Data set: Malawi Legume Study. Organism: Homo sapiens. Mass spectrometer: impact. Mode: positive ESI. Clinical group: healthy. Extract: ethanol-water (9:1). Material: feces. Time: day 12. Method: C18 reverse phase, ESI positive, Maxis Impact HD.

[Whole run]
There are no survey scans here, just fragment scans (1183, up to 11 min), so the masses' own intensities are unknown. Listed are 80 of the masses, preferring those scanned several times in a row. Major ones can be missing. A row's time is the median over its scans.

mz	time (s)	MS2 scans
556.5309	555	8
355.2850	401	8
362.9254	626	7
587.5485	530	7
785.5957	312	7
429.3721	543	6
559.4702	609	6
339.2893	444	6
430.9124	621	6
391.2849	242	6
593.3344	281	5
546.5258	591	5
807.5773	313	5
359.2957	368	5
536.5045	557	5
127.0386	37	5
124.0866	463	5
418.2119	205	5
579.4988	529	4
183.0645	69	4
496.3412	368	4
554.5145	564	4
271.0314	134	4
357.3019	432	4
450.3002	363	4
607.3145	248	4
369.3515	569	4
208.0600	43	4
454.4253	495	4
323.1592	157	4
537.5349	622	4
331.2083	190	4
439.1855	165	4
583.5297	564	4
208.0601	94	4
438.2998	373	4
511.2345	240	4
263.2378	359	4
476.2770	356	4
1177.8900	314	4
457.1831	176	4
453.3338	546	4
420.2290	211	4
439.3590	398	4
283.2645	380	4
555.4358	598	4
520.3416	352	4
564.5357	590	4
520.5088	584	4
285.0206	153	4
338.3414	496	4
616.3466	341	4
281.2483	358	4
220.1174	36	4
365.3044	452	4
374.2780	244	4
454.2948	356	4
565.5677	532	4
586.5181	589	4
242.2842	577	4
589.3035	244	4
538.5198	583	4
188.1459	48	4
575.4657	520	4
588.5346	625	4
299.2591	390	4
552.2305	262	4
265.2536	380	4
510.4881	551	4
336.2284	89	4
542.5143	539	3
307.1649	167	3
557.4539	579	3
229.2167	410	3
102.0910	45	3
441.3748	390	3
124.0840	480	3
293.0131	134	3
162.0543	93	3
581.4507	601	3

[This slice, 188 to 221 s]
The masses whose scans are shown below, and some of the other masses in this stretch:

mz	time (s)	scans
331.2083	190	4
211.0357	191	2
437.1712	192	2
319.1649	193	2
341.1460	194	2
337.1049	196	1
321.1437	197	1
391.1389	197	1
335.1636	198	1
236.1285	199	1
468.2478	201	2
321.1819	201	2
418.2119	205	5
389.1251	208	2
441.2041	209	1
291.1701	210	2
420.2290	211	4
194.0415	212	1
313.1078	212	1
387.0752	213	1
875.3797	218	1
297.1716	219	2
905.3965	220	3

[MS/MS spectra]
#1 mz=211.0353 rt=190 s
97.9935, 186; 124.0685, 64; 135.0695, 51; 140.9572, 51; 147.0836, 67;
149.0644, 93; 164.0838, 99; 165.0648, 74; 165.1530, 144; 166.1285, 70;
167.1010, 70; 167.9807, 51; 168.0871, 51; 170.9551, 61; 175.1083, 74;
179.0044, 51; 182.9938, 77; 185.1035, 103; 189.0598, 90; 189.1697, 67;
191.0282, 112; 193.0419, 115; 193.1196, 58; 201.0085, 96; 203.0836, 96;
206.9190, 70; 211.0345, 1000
Ion formula C11H8NaO3+; adduct and structure open. Another ion of the same compound would help confirm this.

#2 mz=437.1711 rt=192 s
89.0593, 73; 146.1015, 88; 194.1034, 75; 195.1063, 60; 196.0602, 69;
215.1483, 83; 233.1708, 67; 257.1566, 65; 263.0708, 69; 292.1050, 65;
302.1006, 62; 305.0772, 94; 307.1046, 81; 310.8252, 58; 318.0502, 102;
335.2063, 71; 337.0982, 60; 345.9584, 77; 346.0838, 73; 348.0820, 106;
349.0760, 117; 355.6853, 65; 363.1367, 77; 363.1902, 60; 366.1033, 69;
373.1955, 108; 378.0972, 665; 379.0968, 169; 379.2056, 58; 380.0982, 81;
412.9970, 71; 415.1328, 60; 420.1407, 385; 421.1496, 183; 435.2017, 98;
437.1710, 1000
Tentative composition C24H25N2O6+. A better scan would help confirm this.
Peak formulas, by exact mass: 194.1034 = C7H16NO5+; 196.0602 = C9H10NO4+; 263.0708 = C17H11O3+; 302.1006 = C16H16NO5+; 305.0772 = C14H13N2O6+; 337.0982 = C22H13N2O2+; 363.1367 = C21H19N2O4+; 378.0972 = C21H16NO6+; 420.1407 = C24H22NO6+; 437.1710 = C24H25N2O6+ precursor

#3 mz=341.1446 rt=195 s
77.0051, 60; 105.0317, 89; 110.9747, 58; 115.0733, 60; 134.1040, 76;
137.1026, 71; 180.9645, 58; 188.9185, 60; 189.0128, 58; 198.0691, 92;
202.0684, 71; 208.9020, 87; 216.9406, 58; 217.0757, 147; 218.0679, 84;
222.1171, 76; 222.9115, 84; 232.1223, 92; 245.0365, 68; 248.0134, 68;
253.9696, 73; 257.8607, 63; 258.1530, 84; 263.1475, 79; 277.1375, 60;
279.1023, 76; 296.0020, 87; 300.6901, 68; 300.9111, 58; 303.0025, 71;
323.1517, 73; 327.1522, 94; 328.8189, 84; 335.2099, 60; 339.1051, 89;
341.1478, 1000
Tentative composition C17H22N2NaO4+. A better scan would help confirm this.

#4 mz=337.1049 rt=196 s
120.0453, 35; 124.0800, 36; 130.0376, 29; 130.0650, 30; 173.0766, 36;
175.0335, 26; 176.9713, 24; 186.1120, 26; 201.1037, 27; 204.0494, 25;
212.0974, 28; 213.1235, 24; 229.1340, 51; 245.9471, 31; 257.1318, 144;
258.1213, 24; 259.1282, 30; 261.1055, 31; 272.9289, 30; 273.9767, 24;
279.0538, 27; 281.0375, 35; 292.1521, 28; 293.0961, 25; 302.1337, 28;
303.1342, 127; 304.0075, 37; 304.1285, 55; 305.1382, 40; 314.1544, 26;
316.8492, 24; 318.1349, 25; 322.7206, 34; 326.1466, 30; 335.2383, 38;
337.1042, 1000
Tentative composition C18H18NaO5+. Another ion of the same compound would help confirm this.

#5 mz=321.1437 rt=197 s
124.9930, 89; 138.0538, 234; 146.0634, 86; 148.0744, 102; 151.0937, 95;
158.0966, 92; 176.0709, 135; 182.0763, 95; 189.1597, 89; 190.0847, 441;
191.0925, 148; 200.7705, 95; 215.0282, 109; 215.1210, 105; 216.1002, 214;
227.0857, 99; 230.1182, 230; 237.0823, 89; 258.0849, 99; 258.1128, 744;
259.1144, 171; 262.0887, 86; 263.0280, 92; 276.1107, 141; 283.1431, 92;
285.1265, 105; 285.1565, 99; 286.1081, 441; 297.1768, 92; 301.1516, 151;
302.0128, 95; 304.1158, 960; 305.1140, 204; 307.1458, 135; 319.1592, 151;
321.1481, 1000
Precursor loses NH3 to 304.1158. Formula candidates: C16H21N2O5+ 0.70. If C16H21N2O5+: assigned ions: 305.1140 C15H17N2O5+, 304.1158 C16H18NO5+, 286.1081 C16H16NO4+, 258.1128 C15H16NO3+, 230.1182 C14H16NO2+, 216.1002 C13H14NO2+, 191.0925 C8H15O5+, 190.0847 C11H12NO2+, 176.0709 C10H10NO2+, 158.0966 C11H12N+, 148.0744 C9H10NO+, 138.0538 C7H8NO2+. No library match.

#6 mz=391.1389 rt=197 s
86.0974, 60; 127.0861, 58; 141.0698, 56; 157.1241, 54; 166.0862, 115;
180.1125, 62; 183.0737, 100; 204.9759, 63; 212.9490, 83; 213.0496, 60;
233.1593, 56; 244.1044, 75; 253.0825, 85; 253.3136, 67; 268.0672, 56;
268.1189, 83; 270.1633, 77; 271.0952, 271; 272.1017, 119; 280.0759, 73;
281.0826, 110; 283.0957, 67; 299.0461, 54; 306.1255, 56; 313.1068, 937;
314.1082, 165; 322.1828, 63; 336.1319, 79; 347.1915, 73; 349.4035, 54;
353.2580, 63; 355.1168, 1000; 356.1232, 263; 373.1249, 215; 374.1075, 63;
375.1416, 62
Likely formula C20H22O8 ([M+H]+, ion C20H23O8+).
Peak formulas, by exact mass: 141.0698 = C11H9+; 271.0952 = C16H15O4+; 281.0826 = C17H13O4+; 283.0957 = C17H15O4+; 313.1068 = C18H17O5+; 355.1168 = C20H19O6+; 373.1249 = C20H21O7+
Structure candidates for C20H22O8 [M+H]+, most likely first: COc1cc(CCC(=O)O)cc(-c2cc(CCC(=O)O)cc(OC)c2O)c1O: 0.29; COc1ccc(-c2c(CCC(=O)O)cc(OC)c(OC)c2OC)c(C(=O)O)c1: 0.04; other: 0.67

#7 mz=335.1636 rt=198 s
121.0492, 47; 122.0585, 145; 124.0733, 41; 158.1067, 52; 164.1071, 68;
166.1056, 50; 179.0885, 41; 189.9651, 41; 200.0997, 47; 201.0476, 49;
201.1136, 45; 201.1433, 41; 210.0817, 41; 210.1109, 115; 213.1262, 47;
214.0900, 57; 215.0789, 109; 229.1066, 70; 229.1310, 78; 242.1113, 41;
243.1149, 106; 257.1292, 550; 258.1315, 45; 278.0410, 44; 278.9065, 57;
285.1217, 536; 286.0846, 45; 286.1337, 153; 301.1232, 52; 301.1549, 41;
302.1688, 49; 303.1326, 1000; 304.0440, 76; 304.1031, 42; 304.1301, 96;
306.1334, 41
Tentative composition C17H23N2O5+. A better scan would help confirm this.
Peak formulas, by exact mass: 121.0492 = C4H9O4+; 122.0585 = C7H8NO+; 164.1071 = C10H14NO+; 166.1056 = C6H16NO4+; 201.1136 = C10H17O4+; 210.1109 = C11H16NO3+; 213.1262 = C15H17O+; 229.1066 = C11H17O5+; 243.1149 = C14H15N2O2+; 257.1292 = C15H17N2O2+; 285.1217 = C16H17N2O3+; 303.1326 = C16H19N2O4+; 306.1334 = C16H20NO5+

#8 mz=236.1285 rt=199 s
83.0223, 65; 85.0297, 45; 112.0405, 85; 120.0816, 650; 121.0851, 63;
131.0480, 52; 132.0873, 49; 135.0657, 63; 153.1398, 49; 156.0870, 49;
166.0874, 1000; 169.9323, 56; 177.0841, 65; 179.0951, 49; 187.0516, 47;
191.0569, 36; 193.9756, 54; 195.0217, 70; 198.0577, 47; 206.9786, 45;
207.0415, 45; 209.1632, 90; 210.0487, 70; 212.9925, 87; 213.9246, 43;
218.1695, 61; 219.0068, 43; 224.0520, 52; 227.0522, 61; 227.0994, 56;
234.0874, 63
Tentatively Phe-C4:0, CCCC(=O)NC(Cc1ccccc1)C(=O)O or a related isomer (C13H17NO3, [M+H]+).
Peak formulas, by exact mass: 85.0297 = C4H5O2+; 112.0405 = C5H6NO2+; 120.0816 = C8H10N+; 131.0480 = C9H7O+; 166.0874 = C9H12NO2+
Structure candidates for C13H17NO3 [M+H]+, most likely first: Phe-C4:0, CCCC(=O)NC(Cc1ccccc1)C(=O)O: 0.45; 2-(2-methylpropanoylamino)-3-phenylpropanoic acid, CC(C)C(=O)NC(Cc1ccccc1)C(=O)O: 0.06; other: 0.49

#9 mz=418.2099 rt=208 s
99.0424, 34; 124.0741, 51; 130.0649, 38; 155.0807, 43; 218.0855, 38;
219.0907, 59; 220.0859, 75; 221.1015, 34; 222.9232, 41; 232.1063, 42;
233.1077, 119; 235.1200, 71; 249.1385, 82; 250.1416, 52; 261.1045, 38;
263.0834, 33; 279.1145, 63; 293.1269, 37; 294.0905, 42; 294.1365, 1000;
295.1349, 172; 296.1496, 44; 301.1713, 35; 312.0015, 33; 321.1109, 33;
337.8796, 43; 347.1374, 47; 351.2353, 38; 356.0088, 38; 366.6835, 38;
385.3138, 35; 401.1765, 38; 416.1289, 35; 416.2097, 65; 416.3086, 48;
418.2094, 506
Tentative composition C25H28N3O3+. A better scan would help confirm this.
Peak formulas, by exact mass: 124.0741 = C7H10NO+; 155.0807 = C7H11N2O2+; 219.0907 = C15H11N2+; 220.0859 = C14H10N3+; 232.1063 = C12H14N3O2+; 233.1077 = C16H13N2+; 249.1385 = C17H17N2+; 250.1416 = C14H20NO3+; 347.1374 = C21H19N2O3+; 418.2094 = C25H28N3O3+ precursor
Structure candidates, most likely first: Milveterol, O=CNc1cc(C(O)CNCCc2ccc(NCC(O)c3ccccc3)cc2)ccc1O as [M+H-H2O]+: 0.06; CCc1cc(C(=O)OOCc2ccccc2)c(C)nc1-c1ccc2c(ccn2C)c1 as [M+NH4]+: 0.04; other: 0.90

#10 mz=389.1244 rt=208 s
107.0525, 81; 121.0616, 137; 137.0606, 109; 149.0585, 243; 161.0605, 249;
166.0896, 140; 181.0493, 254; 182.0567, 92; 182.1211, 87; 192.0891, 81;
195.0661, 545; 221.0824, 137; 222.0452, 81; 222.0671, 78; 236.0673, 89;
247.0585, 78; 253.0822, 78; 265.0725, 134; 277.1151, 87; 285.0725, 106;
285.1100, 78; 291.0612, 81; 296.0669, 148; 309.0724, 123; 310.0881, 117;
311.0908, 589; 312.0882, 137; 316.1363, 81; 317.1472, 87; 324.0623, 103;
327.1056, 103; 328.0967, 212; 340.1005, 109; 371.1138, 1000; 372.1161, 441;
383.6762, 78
Tentative composition C20H21O8+.
Peak formulas, by exact mass: 137.0606 = C8H9O2+; 149.0585 = C9H9O2+; 161.0605 = C10H9O2+; 181.0493 = C9H9O4+; 195.0661 = C10H11O4+; 221.0824 = C12H13O4+; 247.0585 = C13H11O5+; 265.0725 = C13H13O6+; 285.1100 = C17H17O4+; 309.0724 = C18H13O5+; 311.0908 = C18H15O5+; 371.1138 = C20H19O7+

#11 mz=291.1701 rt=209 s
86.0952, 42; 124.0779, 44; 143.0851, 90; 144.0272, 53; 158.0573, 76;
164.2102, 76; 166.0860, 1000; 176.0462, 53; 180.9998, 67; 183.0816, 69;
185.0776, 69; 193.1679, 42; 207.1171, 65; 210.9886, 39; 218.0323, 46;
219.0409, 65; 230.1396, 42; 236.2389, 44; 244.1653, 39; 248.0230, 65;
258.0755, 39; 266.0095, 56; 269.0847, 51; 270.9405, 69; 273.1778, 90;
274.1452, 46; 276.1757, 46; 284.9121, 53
Likely formula C16H22N2O3 ([M+H]+, ion C16H23N2O3+). A better scan would help confirm this.
Peak formulas, by exact mass: 86.0952 = C5H12N+; 143.0851 = C11H11+; 166.0860 = C9H12NO2+; 183.0816 = C13H11O+; 193.1679 = C12H21N2+; 274.1452 = C16H20NO3+

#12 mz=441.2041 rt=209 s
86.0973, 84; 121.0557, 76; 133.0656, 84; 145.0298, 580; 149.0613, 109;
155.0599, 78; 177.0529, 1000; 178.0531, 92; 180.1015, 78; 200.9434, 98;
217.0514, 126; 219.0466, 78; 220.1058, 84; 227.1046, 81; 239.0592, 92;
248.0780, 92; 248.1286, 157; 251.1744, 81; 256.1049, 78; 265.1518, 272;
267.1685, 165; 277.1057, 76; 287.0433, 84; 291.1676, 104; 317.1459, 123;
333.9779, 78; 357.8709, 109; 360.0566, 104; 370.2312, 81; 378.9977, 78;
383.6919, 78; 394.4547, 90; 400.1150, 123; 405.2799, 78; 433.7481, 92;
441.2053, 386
Likely Diferuloyl putrescine, COc1cc(C=CC(=O)NCCCCNC(=O)C=Cc2ccc(O)c(OC)c2)ccc1O or a close isomer (C24H28N2O6, [M+H]+).
Peak formulas, by exact mass: 86.0973 = C5H12N+; 133.0656 = C9H9O+; 145.0298 = C9H5O2+; 155.0599 = C10H7N2+; 177.0529 = C10H9O3+; 180.1015 = C10H14NO2+; 248.1286 = C14H18NO3+; 251.1744 = C14H23N2O2+; 267.1685 = C14H23N2O3+; 277.1057 = C15H17O5+; 441.2053 = C24H29N2O6+ precursor
Structure candidates for C24H28N2O6 [M+H]+, most likely first: Diferuloyl putrescine, COc1cc(C=CC(=O)NCCCCNC(=O)C=Cc2ccc(O)c(OC)c2)ccc1O: 0.45; COc1cc(C=CC(=O)N(CCCCN)C(=O)C=Cc2ccc(O)c(OC)c2)ccc1O: 0.06; COc1ccc(C=CC(=O)NCCCCNC(=O)C=Cc2ccc(OC)c(O)c2)cc1O: 0.04; other: 0.45

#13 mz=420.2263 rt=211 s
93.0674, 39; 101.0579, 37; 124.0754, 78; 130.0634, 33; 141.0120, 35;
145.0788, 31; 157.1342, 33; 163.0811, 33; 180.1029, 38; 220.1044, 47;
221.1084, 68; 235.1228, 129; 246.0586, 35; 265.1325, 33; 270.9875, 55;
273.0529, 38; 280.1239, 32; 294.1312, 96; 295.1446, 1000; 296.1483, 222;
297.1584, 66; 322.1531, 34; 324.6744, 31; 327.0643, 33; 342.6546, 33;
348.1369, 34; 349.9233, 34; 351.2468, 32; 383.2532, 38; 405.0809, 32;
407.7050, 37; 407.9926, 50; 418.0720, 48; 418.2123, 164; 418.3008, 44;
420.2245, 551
Likely formula C25H29N3O3 ([M+H]+, ion C25H30N3O3+). A better scan would help confirm this.
Peak formulas, by exact mass: 124.0754 = C7H10NO+; 221.1084 = C15H13N2+; 235.1228 = C16H15N2+; 295.1446 = C18H19N2O2+; 297.1584 = C18H21N2O2+; 420.2245 = C25H30N3O3+ precursor

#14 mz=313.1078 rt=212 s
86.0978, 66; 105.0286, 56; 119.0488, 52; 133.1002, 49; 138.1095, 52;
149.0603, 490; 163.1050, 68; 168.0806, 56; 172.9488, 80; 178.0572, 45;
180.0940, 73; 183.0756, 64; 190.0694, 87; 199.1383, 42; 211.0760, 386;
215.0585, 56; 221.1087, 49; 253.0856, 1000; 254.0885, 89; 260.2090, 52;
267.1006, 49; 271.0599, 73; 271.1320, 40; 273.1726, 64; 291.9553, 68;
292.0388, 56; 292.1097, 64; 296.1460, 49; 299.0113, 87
Likely formula C18H16O5 ([M+H]+, ion C18H17O5+).
Peak formulas, by exact mass: 119.0488 = C8H7O+; 133.1002 = C10H13+; 149.0603 = C9H9O2+; 211.0760 = C14H11O2+; 253.0856 = C16H13O3+; 267.1006 = C17H15O3+; 271.0599 = C15H11O5+

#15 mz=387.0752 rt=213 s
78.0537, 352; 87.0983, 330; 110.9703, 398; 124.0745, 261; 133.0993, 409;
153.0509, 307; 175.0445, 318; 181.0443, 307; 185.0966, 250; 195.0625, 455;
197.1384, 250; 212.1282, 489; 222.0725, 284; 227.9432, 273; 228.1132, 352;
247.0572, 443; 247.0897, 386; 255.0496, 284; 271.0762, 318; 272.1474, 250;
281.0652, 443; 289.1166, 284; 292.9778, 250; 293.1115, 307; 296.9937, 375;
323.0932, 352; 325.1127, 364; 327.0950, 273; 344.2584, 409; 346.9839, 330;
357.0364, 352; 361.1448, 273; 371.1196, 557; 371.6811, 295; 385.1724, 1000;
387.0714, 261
By mass alone: 78.0537 C2H8NO2+. Formula: undetermined. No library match.

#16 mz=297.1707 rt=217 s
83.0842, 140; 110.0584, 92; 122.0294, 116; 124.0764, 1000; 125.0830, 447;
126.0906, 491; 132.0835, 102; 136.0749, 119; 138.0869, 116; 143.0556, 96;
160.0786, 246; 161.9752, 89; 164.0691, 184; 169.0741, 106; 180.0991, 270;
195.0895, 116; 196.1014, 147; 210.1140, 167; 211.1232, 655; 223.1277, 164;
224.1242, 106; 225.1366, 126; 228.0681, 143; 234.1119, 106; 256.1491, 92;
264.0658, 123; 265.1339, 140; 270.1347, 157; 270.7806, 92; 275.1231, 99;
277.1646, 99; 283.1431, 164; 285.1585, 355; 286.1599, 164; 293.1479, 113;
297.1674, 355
Formula candidates: C17H21N4O+ 0.68. Top candidate: [M+H]+ of C17H20N4O. If C17H21N4O+: assigned ions: 225.1366 C15H17N2+, 211.1232 C14H15N2+, 136.0749 C8H10NO+, 126.0906 C7H12NO+, 125.0830 C5H9N4+, 124.0764 C7H10NO+, 83.0842 C6H11+. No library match.

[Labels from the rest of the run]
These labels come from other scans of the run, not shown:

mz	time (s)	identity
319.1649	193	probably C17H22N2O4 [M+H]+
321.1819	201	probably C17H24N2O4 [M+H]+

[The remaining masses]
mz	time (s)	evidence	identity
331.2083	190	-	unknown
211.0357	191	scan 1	probably C11H8NaO3+
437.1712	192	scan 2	tentatively C24H25N2O6+
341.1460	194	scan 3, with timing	probably [M+Na]+ of the molecule that gives 319.1649 (C17H22N2O4)
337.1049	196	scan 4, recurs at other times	tentatively C18H18NaO5+ (perhaps background, or a peak's tail)
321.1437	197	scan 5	unknown
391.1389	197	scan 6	probably C20H22O8 [M+H]+
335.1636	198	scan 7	tentatively C17H23N2O5+
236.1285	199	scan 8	tentatively Phe-C4:0 or an isomer, C13H17NO3 [M+H]+
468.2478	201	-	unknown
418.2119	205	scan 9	tentatively C25H28N3O3+
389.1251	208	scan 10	tentatively C20H21O8+
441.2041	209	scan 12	likely Diferuloyl putrescine or an isomer, C24H28N2O6 [M+H]+
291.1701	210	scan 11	probably C16H22N2O3 [M+H]+
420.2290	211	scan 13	probably C25H29N3O3 [M+H]+
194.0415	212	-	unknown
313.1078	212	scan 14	probably C18H16O5 [M+H]+
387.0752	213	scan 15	unknown
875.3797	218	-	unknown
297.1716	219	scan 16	unknown
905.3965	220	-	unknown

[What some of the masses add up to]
- At 193 s, 2 masses probably come from one molecule, C17H22N2O4: 319.1649 [M+H]+ and 341.1460 [M+Na]+.